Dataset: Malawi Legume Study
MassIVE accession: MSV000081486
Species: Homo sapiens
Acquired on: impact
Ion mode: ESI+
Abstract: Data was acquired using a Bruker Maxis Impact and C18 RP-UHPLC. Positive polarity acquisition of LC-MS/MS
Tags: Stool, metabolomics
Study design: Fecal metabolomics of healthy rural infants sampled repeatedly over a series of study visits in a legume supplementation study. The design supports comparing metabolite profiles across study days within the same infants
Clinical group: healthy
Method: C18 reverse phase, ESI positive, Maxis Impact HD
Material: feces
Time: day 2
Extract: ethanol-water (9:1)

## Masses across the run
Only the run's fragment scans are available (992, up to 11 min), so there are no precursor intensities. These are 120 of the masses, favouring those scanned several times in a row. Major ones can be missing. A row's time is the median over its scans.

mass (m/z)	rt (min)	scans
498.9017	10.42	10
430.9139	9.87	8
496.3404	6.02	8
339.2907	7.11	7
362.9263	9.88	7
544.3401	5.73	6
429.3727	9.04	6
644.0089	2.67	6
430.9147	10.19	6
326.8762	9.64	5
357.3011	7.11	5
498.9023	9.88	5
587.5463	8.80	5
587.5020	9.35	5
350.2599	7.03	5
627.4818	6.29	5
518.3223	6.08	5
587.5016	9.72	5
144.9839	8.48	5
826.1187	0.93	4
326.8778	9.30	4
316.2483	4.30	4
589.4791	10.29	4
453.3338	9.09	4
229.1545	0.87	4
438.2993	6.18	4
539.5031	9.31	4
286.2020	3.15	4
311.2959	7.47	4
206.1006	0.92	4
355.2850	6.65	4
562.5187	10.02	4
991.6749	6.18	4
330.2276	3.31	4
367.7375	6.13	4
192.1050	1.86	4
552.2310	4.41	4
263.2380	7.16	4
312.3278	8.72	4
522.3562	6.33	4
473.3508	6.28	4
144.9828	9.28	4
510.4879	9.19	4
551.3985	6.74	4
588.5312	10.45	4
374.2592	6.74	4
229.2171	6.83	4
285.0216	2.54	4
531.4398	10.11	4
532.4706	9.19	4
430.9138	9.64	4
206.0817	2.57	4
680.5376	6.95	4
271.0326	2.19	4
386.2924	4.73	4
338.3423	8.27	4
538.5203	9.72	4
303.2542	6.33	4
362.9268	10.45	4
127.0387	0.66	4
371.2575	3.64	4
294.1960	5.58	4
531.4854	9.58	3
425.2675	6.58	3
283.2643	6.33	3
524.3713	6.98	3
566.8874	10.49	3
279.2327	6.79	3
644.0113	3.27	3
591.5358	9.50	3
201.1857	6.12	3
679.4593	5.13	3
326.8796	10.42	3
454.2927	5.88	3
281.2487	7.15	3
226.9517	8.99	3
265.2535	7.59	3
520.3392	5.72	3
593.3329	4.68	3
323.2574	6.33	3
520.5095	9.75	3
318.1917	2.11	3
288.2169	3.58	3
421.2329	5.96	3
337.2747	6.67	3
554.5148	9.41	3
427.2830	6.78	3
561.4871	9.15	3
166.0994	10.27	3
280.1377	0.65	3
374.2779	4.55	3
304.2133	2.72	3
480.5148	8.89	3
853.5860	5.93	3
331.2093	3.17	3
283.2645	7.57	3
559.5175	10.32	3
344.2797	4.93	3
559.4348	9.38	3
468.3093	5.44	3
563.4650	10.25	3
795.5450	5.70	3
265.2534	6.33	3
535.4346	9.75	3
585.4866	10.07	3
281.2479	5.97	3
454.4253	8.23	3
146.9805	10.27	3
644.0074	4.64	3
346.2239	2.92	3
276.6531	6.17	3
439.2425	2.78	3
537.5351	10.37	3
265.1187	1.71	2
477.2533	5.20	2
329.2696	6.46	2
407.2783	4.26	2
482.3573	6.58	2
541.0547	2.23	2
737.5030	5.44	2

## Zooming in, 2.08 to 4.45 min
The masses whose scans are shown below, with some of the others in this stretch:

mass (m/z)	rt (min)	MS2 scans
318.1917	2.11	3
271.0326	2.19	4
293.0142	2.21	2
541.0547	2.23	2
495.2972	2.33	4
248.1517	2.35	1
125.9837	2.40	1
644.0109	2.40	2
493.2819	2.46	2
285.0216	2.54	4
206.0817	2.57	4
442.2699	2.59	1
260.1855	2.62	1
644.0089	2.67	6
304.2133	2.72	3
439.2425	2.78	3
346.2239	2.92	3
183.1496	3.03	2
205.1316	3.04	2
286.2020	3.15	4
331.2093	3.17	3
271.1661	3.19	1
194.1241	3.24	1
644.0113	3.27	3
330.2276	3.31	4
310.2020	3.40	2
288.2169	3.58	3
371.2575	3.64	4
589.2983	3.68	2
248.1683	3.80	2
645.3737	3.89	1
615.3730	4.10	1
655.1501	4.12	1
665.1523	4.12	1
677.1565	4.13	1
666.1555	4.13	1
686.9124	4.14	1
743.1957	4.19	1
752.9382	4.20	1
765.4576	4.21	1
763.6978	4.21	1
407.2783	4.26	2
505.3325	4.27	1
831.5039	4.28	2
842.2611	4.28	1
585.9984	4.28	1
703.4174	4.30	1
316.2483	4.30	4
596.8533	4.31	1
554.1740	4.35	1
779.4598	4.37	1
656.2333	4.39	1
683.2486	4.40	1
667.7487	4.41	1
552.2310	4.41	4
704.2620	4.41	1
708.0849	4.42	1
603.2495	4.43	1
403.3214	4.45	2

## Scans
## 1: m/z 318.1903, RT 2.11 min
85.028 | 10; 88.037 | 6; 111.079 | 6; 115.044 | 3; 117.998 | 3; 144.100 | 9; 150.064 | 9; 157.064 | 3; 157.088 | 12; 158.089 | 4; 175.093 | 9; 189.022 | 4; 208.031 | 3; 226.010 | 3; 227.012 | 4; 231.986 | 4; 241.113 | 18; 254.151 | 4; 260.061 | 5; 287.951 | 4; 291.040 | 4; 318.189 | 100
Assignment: Best ion formula, uncertain: C15H28NO6+.

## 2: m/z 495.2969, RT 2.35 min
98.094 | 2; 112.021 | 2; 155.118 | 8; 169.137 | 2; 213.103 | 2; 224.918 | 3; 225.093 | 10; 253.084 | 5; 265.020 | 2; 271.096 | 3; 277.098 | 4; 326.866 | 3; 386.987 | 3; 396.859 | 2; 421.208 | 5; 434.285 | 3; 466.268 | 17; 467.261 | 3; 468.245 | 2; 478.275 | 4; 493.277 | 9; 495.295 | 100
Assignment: Ion formula C28H39N4O4+; adduct and structure open. This scan alone may not settle the call.

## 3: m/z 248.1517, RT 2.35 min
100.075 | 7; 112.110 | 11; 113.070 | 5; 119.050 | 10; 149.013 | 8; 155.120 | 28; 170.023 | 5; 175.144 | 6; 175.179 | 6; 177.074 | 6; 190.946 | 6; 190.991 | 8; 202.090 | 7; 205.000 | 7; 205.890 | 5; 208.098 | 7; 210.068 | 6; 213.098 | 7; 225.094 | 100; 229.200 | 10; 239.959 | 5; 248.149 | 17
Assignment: Best ion formula, uncertain: C11H22NO5+. This scan alone may not settle the call. Some main peaks are unassigned, so the spectrum may be mixed.

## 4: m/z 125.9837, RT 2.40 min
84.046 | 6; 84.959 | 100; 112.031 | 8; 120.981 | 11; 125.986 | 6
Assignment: Reads as inorganic or metal-containing ion.

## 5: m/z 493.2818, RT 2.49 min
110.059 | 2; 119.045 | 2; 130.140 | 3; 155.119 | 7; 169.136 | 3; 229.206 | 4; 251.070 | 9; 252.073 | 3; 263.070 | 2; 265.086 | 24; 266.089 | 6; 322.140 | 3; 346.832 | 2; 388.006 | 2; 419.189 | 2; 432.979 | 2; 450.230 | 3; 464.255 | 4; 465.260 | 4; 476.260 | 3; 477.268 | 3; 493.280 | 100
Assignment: [M+H]+ of C28H36N4O4; a weak lead is O=C1C2c3cc(ccc3OC2c2ccc(O)cc2)C2CC(O)=NCCCN1CCCCNCCCN2 or something close to it. This scan alone may not settle the call.
Fragment ions: m/z 119.045 C3H7N2O3+; m/z 251.070 C16H11O3+; m/z 263.070 C17H11O3+; m/z 265.086 C17H13O3+; m/z 464.255 C27H34N3O4+ (loss of CH3N); m/z 493.280 C28H37N4O4+ (precursor)
Candidates for C28H36N4O4 [M+H]+, with the chance of each: O=C1C2c3cc(ccc3OC2c2ccc(O)cc2)C2CC(O)=NCCCN1CCCCNCCCN2, p=0.34; O=C1CC2NCCCNCCCCN(CCCN1)C(=O)C1c3c(cccc32)OC1c1ccc(O)cc1, p=0.10; O=C1CC2NCCCNCCCCN(CCCN1)C(=O)C=Cc1ccc(O)c(c1)Oc1ccc2cc1, p=0.05; other, p=0.51

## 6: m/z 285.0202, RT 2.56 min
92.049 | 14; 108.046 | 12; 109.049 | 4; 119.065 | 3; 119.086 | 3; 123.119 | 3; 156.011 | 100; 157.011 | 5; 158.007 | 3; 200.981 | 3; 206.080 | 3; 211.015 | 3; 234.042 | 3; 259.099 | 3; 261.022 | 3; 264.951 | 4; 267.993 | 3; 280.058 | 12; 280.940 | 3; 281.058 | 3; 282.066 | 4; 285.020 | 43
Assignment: [M+H]+ of C10H9ClN4O2S, probably Sulfachloropyridazine, Nc1ccc(S(=O)(=O)Nc2ccc(Cl)nn2)cc1. Class: Benzene and substituted derivatives.
Fragment ions: m/z 92.049 C6H6N+ (piece *c1ccc(N)cc1); m/z 156.011 C6H6NO2S+ (piece *S(=O)(=O)c1ccc(N)cc1); m/z 285.020 C10H10ClN4O2S+ (precursor)
Candidates for C10H9ClN4O2S [M+H]+, with the chance of each: Sulfachloropyridazine, Nc1ccc(S(=O)(=O)Nc2ccc(Cl)nn2)cc1, p=0.85; Sulfaclozine, Nc1ccc(S(=O)(=O)Nc2cncc(Cl)n2)cc1, p=0.04; other, p=0.11

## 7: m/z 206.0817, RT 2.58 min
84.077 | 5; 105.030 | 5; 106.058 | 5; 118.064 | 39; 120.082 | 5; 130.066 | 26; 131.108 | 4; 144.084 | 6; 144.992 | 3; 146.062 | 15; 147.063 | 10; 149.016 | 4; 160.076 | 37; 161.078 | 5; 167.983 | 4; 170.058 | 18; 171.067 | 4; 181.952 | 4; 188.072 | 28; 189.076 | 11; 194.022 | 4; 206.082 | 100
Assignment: [M+H]+ of C11H11NO3, probably Indolelactic acid, O=C(O)C(O)Cc1c[nH]c2ccccc12. Class: Indoles and derivatives. This scan alone may not settle the call.
Fragment ions: m/z 118.064 C8H8N+ (piece *c1c[nH]c2ccccc12); m/z 120.082 C8H10N+ (loss of C3H2O3); m/z 130.066 C9H8N+ indolylmethyl (quinolinium); m/z 160.076 C10H10NO+ (loss of CH2O2); m/z 188.072 C11H10NO2+ (loss of H2O); m/z 206.082 C11H12NO3+ (precursor)
Candidates for C11H11NO3 [M+H]+, with the chance of each: Indolelactic acid, O=C(O)C(O)Cc1c[nH]c2ccccc12, p=0.83; other, p=0.17

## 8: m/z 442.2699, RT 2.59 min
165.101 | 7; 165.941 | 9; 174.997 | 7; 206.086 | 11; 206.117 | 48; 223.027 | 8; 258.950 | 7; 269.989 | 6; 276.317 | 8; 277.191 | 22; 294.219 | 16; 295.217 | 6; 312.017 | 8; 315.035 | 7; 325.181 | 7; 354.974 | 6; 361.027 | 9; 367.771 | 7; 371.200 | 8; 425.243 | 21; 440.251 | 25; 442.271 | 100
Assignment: Best ion formula, uncertain: C25H36N3O4+.
Fragment ions: m/z 165.101 C9H13N2O+; m/z 206.117 C12H16NO2+; m/z 277.191 C16H25N2O2+; m/z 294.219 C16H28N3O2+; m/z 295.217 C20H27N2+; m/z 325.181 C21H25O3+; m/z 425.243 C25H33N2O4+ (loss of NH3); m/z 442.271 C25H36N3O4+ (precursor)

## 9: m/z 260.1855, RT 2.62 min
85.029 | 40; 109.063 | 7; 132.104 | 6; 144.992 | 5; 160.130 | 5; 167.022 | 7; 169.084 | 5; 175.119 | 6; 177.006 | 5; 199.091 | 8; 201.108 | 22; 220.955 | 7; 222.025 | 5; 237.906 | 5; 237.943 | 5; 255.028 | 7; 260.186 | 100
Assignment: Best ion formula, uncertain: C13H26NO4+.

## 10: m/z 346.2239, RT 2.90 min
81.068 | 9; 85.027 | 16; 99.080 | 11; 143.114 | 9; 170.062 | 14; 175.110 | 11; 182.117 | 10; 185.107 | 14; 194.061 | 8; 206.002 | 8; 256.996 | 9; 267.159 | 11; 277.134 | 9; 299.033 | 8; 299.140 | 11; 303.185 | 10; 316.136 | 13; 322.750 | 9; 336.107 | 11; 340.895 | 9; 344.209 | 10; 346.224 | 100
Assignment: Best ion formula, uncertain: C17H32NO6+. This scan alone may not settle the call.

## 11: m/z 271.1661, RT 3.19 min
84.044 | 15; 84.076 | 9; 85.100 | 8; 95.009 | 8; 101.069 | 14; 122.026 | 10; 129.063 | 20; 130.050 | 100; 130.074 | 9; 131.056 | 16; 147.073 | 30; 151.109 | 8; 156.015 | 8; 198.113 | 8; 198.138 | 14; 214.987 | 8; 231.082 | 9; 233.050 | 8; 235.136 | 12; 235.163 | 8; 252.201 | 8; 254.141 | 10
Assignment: Ion C13H23N2O4+, likely [M+H]+ of C13H22N2O4; structure open. Class: Carboxylic acids and derivatives.
Fragment ions: m/z 84.044 C4H6NO+; m/z 85.100 C6H13+; m/z 130.050 C5H8NO3+; m/z 198.113 C10H16NO3+ (loss of C3H7NO)

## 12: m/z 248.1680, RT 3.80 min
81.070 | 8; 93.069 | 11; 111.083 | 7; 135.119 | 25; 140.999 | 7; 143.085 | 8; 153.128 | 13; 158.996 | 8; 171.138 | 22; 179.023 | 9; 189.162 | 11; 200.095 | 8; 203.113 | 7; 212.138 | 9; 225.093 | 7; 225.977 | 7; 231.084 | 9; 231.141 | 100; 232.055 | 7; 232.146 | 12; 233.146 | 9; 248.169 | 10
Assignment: Best ion formula, uncertain: C12H26NO2S+.
Fragment ions: m/z 81.070 C6H9+; m/z 153.128 C10H17O+; m/z 171.138 C10H19O2+ (loss of C2H7NS); m/z 231.141 C12H23O2S+ (loss of NH3); m/z 248.169 C12H26NO2S+ (precursor)

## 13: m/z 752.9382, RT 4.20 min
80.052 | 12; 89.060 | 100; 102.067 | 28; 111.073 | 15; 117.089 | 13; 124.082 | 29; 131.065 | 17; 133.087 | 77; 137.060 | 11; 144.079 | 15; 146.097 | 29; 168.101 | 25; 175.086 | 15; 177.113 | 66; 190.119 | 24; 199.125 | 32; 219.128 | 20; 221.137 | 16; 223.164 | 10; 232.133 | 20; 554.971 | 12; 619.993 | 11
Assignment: Small ions: 146.097 C10H12N+, 89.060 C4H9O2+. Often a marker: 89.060 (polyethylene glycol unit); isomers are possible.

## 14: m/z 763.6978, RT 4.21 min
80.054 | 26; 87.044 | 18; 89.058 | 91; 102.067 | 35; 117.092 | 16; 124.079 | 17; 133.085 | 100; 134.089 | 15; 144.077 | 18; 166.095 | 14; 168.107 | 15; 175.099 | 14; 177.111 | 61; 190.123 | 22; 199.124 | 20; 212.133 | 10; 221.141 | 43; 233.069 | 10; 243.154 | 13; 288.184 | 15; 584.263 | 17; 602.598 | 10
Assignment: Small ions: 117.092 C6H13O2+, 87.044 C4H7O2+.

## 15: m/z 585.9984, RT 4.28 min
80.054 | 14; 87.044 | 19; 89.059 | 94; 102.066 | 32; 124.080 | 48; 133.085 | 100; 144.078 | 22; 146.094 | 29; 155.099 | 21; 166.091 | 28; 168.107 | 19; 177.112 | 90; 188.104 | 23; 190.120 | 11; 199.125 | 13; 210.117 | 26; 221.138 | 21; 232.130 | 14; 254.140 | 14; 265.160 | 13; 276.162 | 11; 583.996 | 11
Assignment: Small ions: 89.059 C4H9O2+, 87.044 C4H7O2+. Often a marker: 89.059 (polyethylene glycol unit); isomers are possible.

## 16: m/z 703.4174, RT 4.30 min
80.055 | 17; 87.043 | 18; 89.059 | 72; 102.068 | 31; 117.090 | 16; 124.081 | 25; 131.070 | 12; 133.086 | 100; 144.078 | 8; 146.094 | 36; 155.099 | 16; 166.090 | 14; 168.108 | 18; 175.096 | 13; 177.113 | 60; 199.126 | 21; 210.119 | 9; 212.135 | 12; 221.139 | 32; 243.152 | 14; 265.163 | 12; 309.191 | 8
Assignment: Small ions: 89.059 C4H9O2+, 87.043 C4H7O2+. Often a marker: 89.059 (polyethylene glycol unit); isomers are possible.

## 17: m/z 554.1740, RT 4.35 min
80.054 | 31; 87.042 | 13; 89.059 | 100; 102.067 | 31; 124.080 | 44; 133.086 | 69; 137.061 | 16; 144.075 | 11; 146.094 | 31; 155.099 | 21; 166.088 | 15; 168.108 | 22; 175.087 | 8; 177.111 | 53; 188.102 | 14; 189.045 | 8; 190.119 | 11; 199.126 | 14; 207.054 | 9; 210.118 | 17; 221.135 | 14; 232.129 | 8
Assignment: Small ions: 137.061 C8H9O2+, 89.059 C4H9O2+. Often a marker: 89.059 (polyethylene glycol unit); isomers are possible.

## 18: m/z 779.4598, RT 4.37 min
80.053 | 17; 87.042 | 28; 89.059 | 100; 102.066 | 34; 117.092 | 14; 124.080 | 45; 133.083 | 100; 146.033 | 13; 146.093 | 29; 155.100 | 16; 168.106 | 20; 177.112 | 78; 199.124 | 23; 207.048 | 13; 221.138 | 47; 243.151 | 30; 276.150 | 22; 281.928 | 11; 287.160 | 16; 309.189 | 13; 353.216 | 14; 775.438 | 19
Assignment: Small ions: 117.092 C6H13O2+, 89.059 C4H9O2+. Often a marker: 89.059 (polyethylene glycol unit); isomers are possible.

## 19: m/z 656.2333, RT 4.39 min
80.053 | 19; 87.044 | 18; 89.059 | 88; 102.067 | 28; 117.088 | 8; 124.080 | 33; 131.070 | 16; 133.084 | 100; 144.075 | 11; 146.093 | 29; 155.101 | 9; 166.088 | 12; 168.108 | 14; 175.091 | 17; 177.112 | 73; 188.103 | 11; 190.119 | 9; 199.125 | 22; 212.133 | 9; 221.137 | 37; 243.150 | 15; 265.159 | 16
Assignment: Small ions: 144.075 C5H10N3O2+, 89.059 C4H9O2+, 87.044 C4H7O2+. Often a marker: 89.059 (polyethylene glycol unit); isomers are possible.

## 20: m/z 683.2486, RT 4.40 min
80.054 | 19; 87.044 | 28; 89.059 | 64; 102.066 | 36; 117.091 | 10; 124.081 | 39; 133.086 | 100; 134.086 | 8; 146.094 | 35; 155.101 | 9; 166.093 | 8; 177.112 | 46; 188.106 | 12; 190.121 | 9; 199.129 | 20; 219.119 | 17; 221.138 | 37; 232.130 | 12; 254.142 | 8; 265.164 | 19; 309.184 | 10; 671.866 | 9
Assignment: Small ions: 89.059 C4H9O2+, 87.044 C4H7O2+. Often a marker: 89.059 (polyethylene glycol unit); isomers are possible.

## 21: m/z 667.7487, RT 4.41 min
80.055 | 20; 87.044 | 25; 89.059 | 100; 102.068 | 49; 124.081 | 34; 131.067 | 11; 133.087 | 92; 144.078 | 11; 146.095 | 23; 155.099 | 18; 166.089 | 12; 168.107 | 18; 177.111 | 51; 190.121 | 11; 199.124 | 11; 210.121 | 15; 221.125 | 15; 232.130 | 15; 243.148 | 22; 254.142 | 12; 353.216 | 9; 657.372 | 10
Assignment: Small ions: 89.059 C4H9O2+, 87.044 C4H7O2+. Often a marker: 89.059 (polyethylene glycol unit); isomers are possible.

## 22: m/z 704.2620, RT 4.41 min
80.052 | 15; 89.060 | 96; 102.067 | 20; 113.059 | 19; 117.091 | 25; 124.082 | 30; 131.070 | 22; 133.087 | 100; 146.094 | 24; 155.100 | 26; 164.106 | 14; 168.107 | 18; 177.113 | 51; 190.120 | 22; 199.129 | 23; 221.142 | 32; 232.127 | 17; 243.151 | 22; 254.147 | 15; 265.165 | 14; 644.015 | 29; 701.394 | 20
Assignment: Candidate ion formulas, none certain: C36H42F3NO8P+, score 0.84. If right, neutral C36H41F3NO8P, [M+H]+. Under C36H42F3NO8P+: assigned product ions: 199.129 C12H17F2+, 131.070 C6H11O3+, 117.091 C6H13O2+, 113.059 C6H9O2+, 80.052 C2H7FNO+.

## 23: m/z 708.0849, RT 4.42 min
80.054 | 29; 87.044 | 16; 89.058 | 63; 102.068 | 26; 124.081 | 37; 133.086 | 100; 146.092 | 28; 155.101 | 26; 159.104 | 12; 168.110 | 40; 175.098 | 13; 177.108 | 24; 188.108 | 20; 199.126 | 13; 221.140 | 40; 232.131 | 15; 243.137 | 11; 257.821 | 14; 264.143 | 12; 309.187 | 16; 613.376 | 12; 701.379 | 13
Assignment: Small ions: 87.044 C4H7O2+.

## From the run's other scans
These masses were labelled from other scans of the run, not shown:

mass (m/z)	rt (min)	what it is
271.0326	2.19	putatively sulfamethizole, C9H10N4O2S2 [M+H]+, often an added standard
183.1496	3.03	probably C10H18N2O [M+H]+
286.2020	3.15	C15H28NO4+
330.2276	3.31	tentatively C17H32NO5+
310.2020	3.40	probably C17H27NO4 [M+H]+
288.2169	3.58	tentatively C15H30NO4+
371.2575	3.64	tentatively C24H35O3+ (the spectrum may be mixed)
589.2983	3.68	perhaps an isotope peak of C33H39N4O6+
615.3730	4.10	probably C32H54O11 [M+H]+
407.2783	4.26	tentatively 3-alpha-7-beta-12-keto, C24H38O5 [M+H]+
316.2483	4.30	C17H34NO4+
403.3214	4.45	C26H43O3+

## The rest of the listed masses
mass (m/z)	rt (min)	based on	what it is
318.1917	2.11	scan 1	tentatively C15H28NO6+
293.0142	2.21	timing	probably [M+Na]+ of the molecule that gives 271.0326 (putatively sulfamethizole), often an added standard
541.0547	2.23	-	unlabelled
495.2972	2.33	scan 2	probably C28H39N4O4+
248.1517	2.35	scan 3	tentatively C11H22NO5+ (the spectrum may be mixed)
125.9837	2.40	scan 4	probably an inorganic or metal-containing ion
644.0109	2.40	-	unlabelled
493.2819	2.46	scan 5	tentatively O=C1C2c3cc(ccc3OC2c2ccc(O)cc2)C2CC(O)=NCCCN1CCCCNCCCN2 or an isomer, C28H36N4O4 [M+H]+
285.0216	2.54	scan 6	likely Sulfachloropyridazine, C10H9ClN4O2S [M+H]+, often an added standard
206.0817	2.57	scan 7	likely Indolelactic acid, C11H11NO3 [M+H]+
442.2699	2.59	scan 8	tentatively C25H36N3O4+
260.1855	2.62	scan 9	tentatively C13H26NO4+
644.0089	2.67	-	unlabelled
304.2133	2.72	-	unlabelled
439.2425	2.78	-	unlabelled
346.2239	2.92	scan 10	tentatively C17H32NO6+
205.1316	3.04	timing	probably [M+Na]+ of the molecule that gives 183.1496 (C10H18N2O)
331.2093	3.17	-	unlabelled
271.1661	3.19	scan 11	probably C13H22N2O4 [M+H]+
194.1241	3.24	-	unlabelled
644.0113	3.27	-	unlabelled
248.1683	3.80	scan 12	tentatively C12H26NO2S+
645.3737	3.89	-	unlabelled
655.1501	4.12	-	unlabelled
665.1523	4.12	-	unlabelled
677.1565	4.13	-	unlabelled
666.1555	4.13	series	probably a PEG-type polymer or detergent, one of a series with steps of C2H4O
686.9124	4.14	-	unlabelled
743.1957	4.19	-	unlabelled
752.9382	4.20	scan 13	unlabelled
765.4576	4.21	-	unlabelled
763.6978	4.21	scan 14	unlabelled
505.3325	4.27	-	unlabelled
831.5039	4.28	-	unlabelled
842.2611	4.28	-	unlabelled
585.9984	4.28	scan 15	unlabelled
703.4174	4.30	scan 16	unlabelled
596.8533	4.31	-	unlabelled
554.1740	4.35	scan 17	unlabelled
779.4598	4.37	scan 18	unlabelled
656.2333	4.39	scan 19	unlabelled
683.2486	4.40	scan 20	unlabelled
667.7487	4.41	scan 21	unlabelled
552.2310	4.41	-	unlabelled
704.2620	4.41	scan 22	unlabelled
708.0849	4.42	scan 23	unlabelled
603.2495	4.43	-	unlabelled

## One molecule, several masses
- At 2.19 min, 2 masses probably come from one molecule, putatively sulfamethizole (C9H10N4O2S2), often an added standard: 271.0326 [M+H]+ and 293.0142 [M+Na]+.
- At 3.03 min, 2 masses probably come from one molecule, C10H18N2O: 183.1496 [M+H]+ and 205.1316 [M+Na]+.